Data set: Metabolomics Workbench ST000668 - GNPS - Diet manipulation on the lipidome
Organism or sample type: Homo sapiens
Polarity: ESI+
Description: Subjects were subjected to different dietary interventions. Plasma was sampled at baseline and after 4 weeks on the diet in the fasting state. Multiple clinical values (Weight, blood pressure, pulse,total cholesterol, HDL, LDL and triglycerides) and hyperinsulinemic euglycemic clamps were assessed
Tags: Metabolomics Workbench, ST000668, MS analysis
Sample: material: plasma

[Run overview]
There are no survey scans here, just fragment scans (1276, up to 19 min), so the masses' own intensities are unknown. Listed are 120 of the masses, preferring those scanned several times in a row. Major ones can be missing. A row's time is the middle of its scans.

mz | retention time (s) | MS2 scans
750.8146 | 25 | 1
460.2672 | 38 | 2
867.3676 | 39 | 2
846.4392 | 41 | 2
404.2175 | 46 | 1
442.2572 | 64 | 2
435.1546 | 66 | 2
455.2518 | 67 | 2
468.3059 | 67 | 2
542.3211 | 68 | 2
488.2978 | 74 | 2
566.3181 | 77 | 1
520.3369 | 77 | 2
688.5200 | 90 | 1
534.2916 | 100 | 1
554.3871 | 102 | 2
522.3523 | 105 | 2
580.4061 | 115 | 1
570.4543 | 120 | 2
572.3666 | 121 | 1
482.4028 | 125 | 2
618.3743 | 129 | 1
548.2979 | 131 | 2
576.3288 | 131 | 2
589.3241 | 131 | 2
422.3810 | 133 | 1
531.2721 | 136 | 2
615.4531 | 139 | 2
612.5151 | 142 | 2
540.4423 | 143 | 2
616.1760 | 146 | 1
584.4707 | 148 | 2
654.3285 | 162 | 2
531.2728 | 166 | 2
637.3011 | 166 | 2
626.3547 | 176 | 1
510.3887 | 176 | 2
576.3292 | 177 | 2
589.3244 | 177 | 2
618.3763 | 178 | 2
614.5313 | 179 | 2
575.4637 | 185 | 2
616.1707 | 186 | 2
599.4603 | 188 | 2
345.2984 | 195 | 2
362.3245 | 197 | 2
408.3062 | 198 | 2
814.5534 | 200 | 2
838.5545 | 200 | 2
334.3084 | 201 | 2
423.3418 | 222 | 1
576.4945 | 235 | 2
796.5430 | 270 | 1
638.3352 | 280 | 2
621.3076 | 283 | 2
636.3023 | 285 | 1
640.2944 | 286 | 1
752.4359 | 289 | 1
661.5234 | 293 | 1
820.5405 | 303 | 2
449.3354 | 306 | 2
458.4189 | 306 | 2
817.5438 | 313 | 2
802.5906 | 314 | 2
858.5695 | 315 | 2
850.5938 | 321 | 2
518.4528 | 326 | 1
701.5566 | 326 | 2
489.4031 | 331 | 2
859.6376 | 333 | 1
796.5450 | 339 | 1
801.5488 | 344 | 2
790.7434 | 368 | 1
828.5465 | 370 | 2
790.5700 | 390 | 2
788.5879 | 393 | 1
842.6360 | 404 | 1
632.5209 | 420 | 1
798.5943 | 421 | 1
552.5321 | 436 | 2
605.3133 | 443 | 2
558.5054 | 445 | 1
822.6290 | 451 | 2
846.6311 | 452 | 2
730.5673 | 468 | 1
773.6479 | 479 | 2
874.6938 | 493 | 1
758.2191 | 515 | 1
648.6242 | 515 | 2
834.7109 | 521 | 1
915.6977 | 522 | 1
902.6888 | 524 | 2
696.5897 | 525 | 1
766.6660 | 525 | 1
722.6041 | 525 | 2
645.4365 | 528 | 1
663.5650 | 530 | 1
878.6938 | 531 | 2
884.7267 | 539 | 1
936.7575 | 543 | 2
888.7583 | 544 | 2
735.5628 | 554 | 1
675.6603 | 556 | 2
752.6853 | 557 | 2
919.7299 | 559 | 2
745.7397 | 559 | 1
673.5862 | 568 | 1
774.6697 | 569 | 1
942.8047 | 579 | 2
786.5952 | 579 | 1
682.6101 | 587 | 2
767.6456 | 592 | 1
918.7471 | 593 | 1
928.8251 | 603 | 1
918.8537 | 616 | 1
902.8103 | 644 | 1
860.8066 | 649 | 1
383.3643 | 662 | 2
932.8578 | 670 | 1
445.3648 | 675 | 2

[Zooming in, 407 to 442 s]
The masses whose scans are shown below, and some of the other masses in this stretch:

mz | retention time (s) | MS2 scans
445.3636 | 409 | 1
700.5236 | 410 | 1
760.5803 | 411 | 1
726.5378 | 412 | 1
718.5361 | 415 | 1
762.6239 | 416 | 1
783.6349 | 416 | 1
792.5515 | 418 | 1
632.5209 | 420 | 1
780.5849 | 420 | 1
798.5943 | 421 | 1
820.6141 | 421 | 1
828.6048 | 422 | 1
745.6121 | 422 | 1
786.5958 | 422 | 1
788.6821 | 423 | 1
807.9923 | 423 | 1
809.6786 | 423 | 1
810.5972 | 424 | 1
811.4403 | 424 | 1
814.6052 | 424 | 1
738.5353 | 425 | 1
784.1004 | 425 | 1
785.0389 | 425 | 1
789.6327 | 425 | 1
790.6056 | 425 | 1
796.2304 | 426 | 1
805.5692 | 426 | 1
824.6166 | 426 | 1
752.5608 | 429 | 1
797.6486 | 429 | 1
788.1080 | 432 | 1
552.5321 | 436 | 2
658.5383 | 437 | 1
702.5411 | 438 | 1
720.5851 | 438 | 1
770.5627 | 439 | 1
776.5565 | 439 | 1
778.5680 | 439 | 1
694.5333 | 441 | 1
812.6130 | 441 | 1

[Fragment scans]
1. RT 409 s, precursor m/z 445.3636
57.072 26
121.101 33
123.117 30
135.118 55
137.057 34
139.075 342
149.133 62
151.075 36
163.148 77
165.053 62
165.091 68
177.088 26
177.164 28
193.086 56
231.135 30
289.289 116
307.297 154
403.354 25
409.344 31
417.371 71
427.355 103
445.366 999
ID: Composition C29H49O3+; not identified further.
Annotated peaks: m/z 121.101 C9H13+ | m/z 123.117 C9H15+ | m/z 139.075 C8H11O2+ | m/z 149.133 C11H17+ | m/z 151.075 C9H11O2+ | m/z 163.148 C12H19+ | m/z 165.053 C9H9O3+ | m/z 165.091 C10H13O2+ | m/z 177.164 C13H21+ | m/z 193.086 C11H13O3+ | m/z 289.289 C21H37+ | m/z 307.297 C21H39O+ | m/z 409.344 C29H45O+ | m/z 417.371 C28H49O2+ | m/z 427.355 C29H47O2+ | m/z 445.366 C29H49O3+ precursor

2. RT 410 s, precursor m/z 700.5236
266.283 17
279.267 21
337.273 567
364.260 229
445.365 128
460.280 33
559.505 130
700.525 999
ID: A weak lead: PE O-34:3, C39H74NO7P, [M+H]+.
Annotated peaks: m/z 337.273 C21H37O3+ | m/z 364.260 C18H39NO4P+ | m/z 445.365 C29H49O3+ | m/z 460.280 C23H43NO6P+ | m/z 559.505 C37H67O3+ | m/z 700.525 C39H75NO7P+ precursor

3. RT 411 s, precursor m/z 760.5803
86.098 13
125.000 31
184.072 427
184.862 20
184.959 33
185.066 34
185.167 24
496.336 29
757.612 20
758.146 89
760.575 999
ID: Level 3: PC 34:1 | C42H82NO8P | [M+H]+. Sum composition; the individual chains are not resolved.
Annotated peaks: m/z 125.000 C2H6O4P+ | m/z 184.072 C5H15NO4P+ | m/z 496.336 C24H51NO7P+ | m/z 760.575 C42H83NO8P+ precursor

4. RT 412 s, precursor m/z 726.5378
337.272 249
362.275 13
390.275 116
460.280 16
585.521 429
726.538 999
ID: Lipid PE O-36:4 (C41H76NO7P, [M+H]+); chains and positions are not fixed.
Annotated peaks: m/z 337.272 C21H37O3+ | m/z 390.275 C20H41NO4P+ | m/z 585.521 C39H69O3+ | m/z 726.538 C41H77NO7P+ precursor

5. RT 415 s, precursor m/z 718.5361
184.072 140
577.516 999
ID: Best ion formula, uncertain: C39H77NO8P+. Class: Glycerophospholipids.
Annotated peaks: m/z 184.072 C5H15NO4P+ | m/z 577.516 C37H69O4+

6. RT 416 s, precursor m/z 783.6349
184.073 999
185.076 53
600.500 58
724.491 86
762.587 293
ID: Lipid: SM 40:3;O2 (C45H87N2O6P, [M+H]+).
Annotated peaks: m/z 184.073 C5H15NO4P+

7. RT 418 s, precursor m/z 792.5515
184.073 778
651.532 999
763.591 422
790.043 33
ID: Best ion formula, uncertain: C45H79NO8P+. Class: Glycerophospholipids.
Annotated peaks: m/z 184.073 C5H15NO4P+ | m/z 651.532 C43H71O4+

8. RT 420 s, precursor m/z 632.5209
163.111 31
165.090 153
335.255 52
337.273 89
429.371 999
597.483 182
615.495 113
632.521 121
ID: Composition C39H70NO5+; not identified further.
Annotated peaks: m/z 165.090 C10H13O2+ | m/z 337.273 C21H37O3+ | m/z 429.371 C29H49O2+ | m/z 597.483 C39H65O4+ | m/z 615.495 C39H67O5+ | m/z 632.521 C39H70NO5+ precursor

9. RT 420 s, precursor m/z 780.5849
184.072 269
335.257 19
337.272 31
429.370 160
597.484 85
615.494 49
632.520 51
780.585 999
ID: Best ion formula, uncertain: C45H83NO7P+. Class: Glycerophospholipids.
Annotated peaks: m/z 184.072 C5H15NO4P+ | m/z 335.257 C21H35O3+ | m/z 337.272 C21H37O3+ | m/z 429.370 C29H49O2+ | m/z 780.585 C45H83NO7P+ precursor

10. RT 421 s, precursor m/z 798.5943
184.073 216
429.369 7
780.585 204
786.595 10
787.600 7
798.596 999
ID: Best ion formula, uncertain: C45H85NO8P+.
Annotated peaks: m/z 184.073 C5H15NO4P+ | m/z 780.585 C45H83NO7P+ | m/z 798.596 C45H85NO8P+ precursor

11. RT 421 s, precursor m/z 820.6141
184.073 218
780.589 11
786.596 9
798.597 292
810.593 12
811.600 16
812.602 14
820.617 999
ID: Lipid: PC O-40:6 (C48H86NO7P, [M+H]+).
Annotated peaks: m/z 184.073 C5H15NO4P+ | m/z 820.617 C48H87NO7P+ precursor

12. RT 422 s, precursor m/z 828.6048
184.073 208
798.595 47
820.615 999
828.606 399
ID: Best ion formula, uncertain: C46H87NO9P+. This scan alone may not settle the call. Some main peaks are unassigned, so the spectrum may be mixed.

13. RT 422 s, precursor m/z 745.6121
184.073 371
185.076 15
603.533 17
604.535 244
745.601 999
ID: Likely formula C42H85N2O6P ([M+H]+, ion C42H86N2O6P+). Class: Sphingolipids.
Annotated peaks: m/z 184.073 C5H15NO4P+

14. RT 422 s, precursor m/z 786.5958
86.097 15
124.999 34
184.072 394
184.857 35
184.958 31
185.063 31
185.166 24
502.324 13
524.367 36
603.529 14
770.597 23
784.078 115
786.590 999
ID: Fragments are those of a phosphatidylcholine. Mass fits PC 36:2, C44H84NO8P, as [M+H]+. Only the total of carbons and double bonds is known.
Annotated peaks: m/z 124.999 C2H6O4P+ | m/z 184.072 C5H15NO4P+ | m/z 524.367 C26H55NO7P+ | m/z 786.590 C44H85NO8P+ precursor

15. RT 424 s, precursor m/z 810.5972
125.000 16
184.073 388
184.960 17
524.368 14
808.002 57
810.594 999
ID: phosphatidylcholine; PC 38:4; C46H84NO8P; [M+H]+.
Annotated peaks: m/z 125.000 C2H6O4P+ | m/z 184.073 C5H15NO4P+ | m/z 810.594 C46H85NO8P+ precursor

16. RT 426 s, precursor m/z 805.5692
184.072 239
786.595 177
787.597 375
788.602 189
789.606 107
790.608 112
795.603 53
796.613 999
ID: Best ion formula, uncertain: C47H82O8P+. This ion alone may not settle the call. Some main peaks are unassigned, so the spectrum may be mixed.

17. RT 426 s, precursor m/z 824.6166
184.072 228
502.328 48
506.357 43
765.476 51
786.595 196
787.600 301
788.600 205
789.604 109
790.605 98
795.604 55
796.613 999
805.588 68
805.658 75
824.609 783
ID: Best ion formula, uncertain: C47H87NO8P+. This scan alone may not settle the call.

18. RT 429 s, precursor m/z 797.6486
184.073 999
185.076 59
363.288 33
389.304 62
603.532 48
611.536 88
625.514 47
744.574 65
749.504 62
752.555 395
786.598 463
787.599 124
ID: Composition C46H90N2O6P+; not identified further. Class: Sphingolipids.
Annotated peaks: m/z 184.073 C5H15NO4P+ | m/z 389.304 C25H41O3+

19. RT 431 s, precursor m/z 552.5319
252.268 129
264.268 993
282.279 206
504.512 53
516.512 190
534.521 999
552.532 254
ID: Fragments are those of a ceramide. Mass fits Cer 18:1;O2/17:0, C35H69NO3, as [M+H]+. Double-bond positions are not determined.
Annotated peaks: m/z 252.268 C17H34N+ | m/z 264.268 C18H34N+ | m/z 282.279 C18H36NO+ | m/z 504.512 C34H66NO+ | m/z 516.512 C35H66NO+ | m/z 534.521 C35H68NO2+ | m/z 552.532 C35H70NO3+ precursor

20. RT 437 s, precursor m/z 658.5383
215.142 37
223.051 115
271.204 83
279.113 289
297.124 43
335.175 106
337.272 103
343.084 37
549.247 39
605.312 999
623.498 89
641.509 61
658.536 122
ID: Best ion formula, uncertain: C41H72NO5+. This scan alone may not settle the call. Some main peaks are unassigned, so the spectrum may be mixed.

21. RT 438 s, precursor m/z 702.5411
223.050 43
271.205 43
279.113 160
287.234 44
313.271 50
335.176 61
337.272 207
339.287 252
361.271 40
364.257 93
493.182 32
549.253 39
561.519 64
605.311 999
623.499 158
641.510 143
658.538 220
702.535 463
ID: Composition C39H77NO7P+; not identified further.

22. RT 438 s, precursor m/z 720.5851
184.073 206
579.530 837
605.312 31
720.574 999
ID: Best ion formula, uncertain: C40H83NO7P+. Class: Glycerophospholipids.
Annotated peaks: m/z 184.073 C5H15NO4P+ | m/z 579.530 C37H71O4+

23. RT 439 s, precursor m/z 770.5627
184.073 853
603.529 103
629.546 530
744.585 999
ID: Best ion formula, uncertain: C43H81NO8P+.
Annotated peaks: m/z 184.073 C5H15NO4P+ | m/z 629.546 C41H73O4+

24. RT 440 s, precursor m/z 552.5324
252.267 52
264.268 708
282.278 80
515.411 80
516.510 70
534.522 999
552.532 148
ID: [M+H]+ of Cer 18:1;O2/17:0, C35H69NO3 (rule-based lipid annotation).
Annotated peaks: m/z 252.267 C17H34N+ | m/z 264.268 C18H34N+ | m/z 282.278 C18H36NO+ | m/z 516.510 C35H66NO+ | m/z 534.522 C35H68NO2+ | m/z 552.532 C35H70NO3+ precursor

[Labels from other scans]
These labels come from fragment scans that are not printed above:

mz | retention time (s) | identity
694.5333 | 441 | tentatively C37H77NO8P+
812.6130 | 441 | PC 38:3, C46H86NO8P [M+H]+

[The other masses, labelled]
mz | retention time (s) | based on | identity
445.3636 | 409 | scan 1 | C29H49O3+
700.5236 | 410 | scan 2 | tentatively PE O-34:3, C39H74NO7P [M+H]+
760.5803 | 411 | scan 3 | PC 34:1, C42H82NO8P [M+H]+
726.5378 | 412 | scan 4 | PE O-36:4, C41H76NO7P [M+H]+
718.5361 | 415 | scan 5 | tentatively C39H77NO8P+
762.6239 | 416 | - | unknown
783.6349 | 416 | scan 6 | SM 40:3;O2, C45H87N2O6P [M+H]+
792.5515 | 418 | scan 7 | tentatively C45H79NO8P+
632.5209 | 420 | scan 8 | C39H70NO5+
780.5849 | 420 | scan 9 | tentatively C45H83NO7P+
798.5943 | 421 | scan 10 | tentatively C45H85NO8P+
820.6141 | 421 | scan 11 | PC O-40:6, C48H86NO7P [M+H]+
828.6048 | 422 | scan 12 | tentatively C46H87NO9P+ (the spectrum may be mixed)
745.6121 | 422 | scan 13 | probably C42H85N2O6P [M+H]+
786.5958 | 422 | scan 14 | PC 36:2, C44H84NO8P [M+H]+
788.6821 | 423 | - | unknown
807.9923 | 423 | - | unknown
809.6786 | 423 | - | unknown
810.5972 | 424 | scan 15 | PC 38:4, C46H84NO8P [M+H]+
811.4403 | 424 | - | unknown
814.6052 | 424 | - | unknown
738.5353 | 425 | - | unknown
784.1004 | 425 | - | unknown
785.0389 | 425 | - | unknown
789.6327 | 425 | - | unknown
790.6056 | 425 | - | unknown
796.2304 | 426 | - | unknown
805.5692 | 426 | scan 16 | tentatively C47H82O8P+ (the spectrum may be mixed)
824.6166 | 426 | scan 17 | tentatively C47H87NO8P+
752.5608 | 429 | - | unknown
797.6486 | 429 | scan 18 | C46H90N2O6P+
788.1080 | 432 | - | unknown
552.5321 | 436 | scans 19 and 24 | Cer 18:1;O2/17:0, C35H69NO3 [M+H]+
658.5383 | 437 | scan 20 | tentatively C41H72NO5+ (the spectrum may be mixed)
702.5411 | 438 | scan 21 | probably C39H77NO7P+
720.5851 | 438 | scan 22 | tentatively C40H83NO7P+
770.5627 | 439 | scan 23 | tentatively C43H81NO8P+
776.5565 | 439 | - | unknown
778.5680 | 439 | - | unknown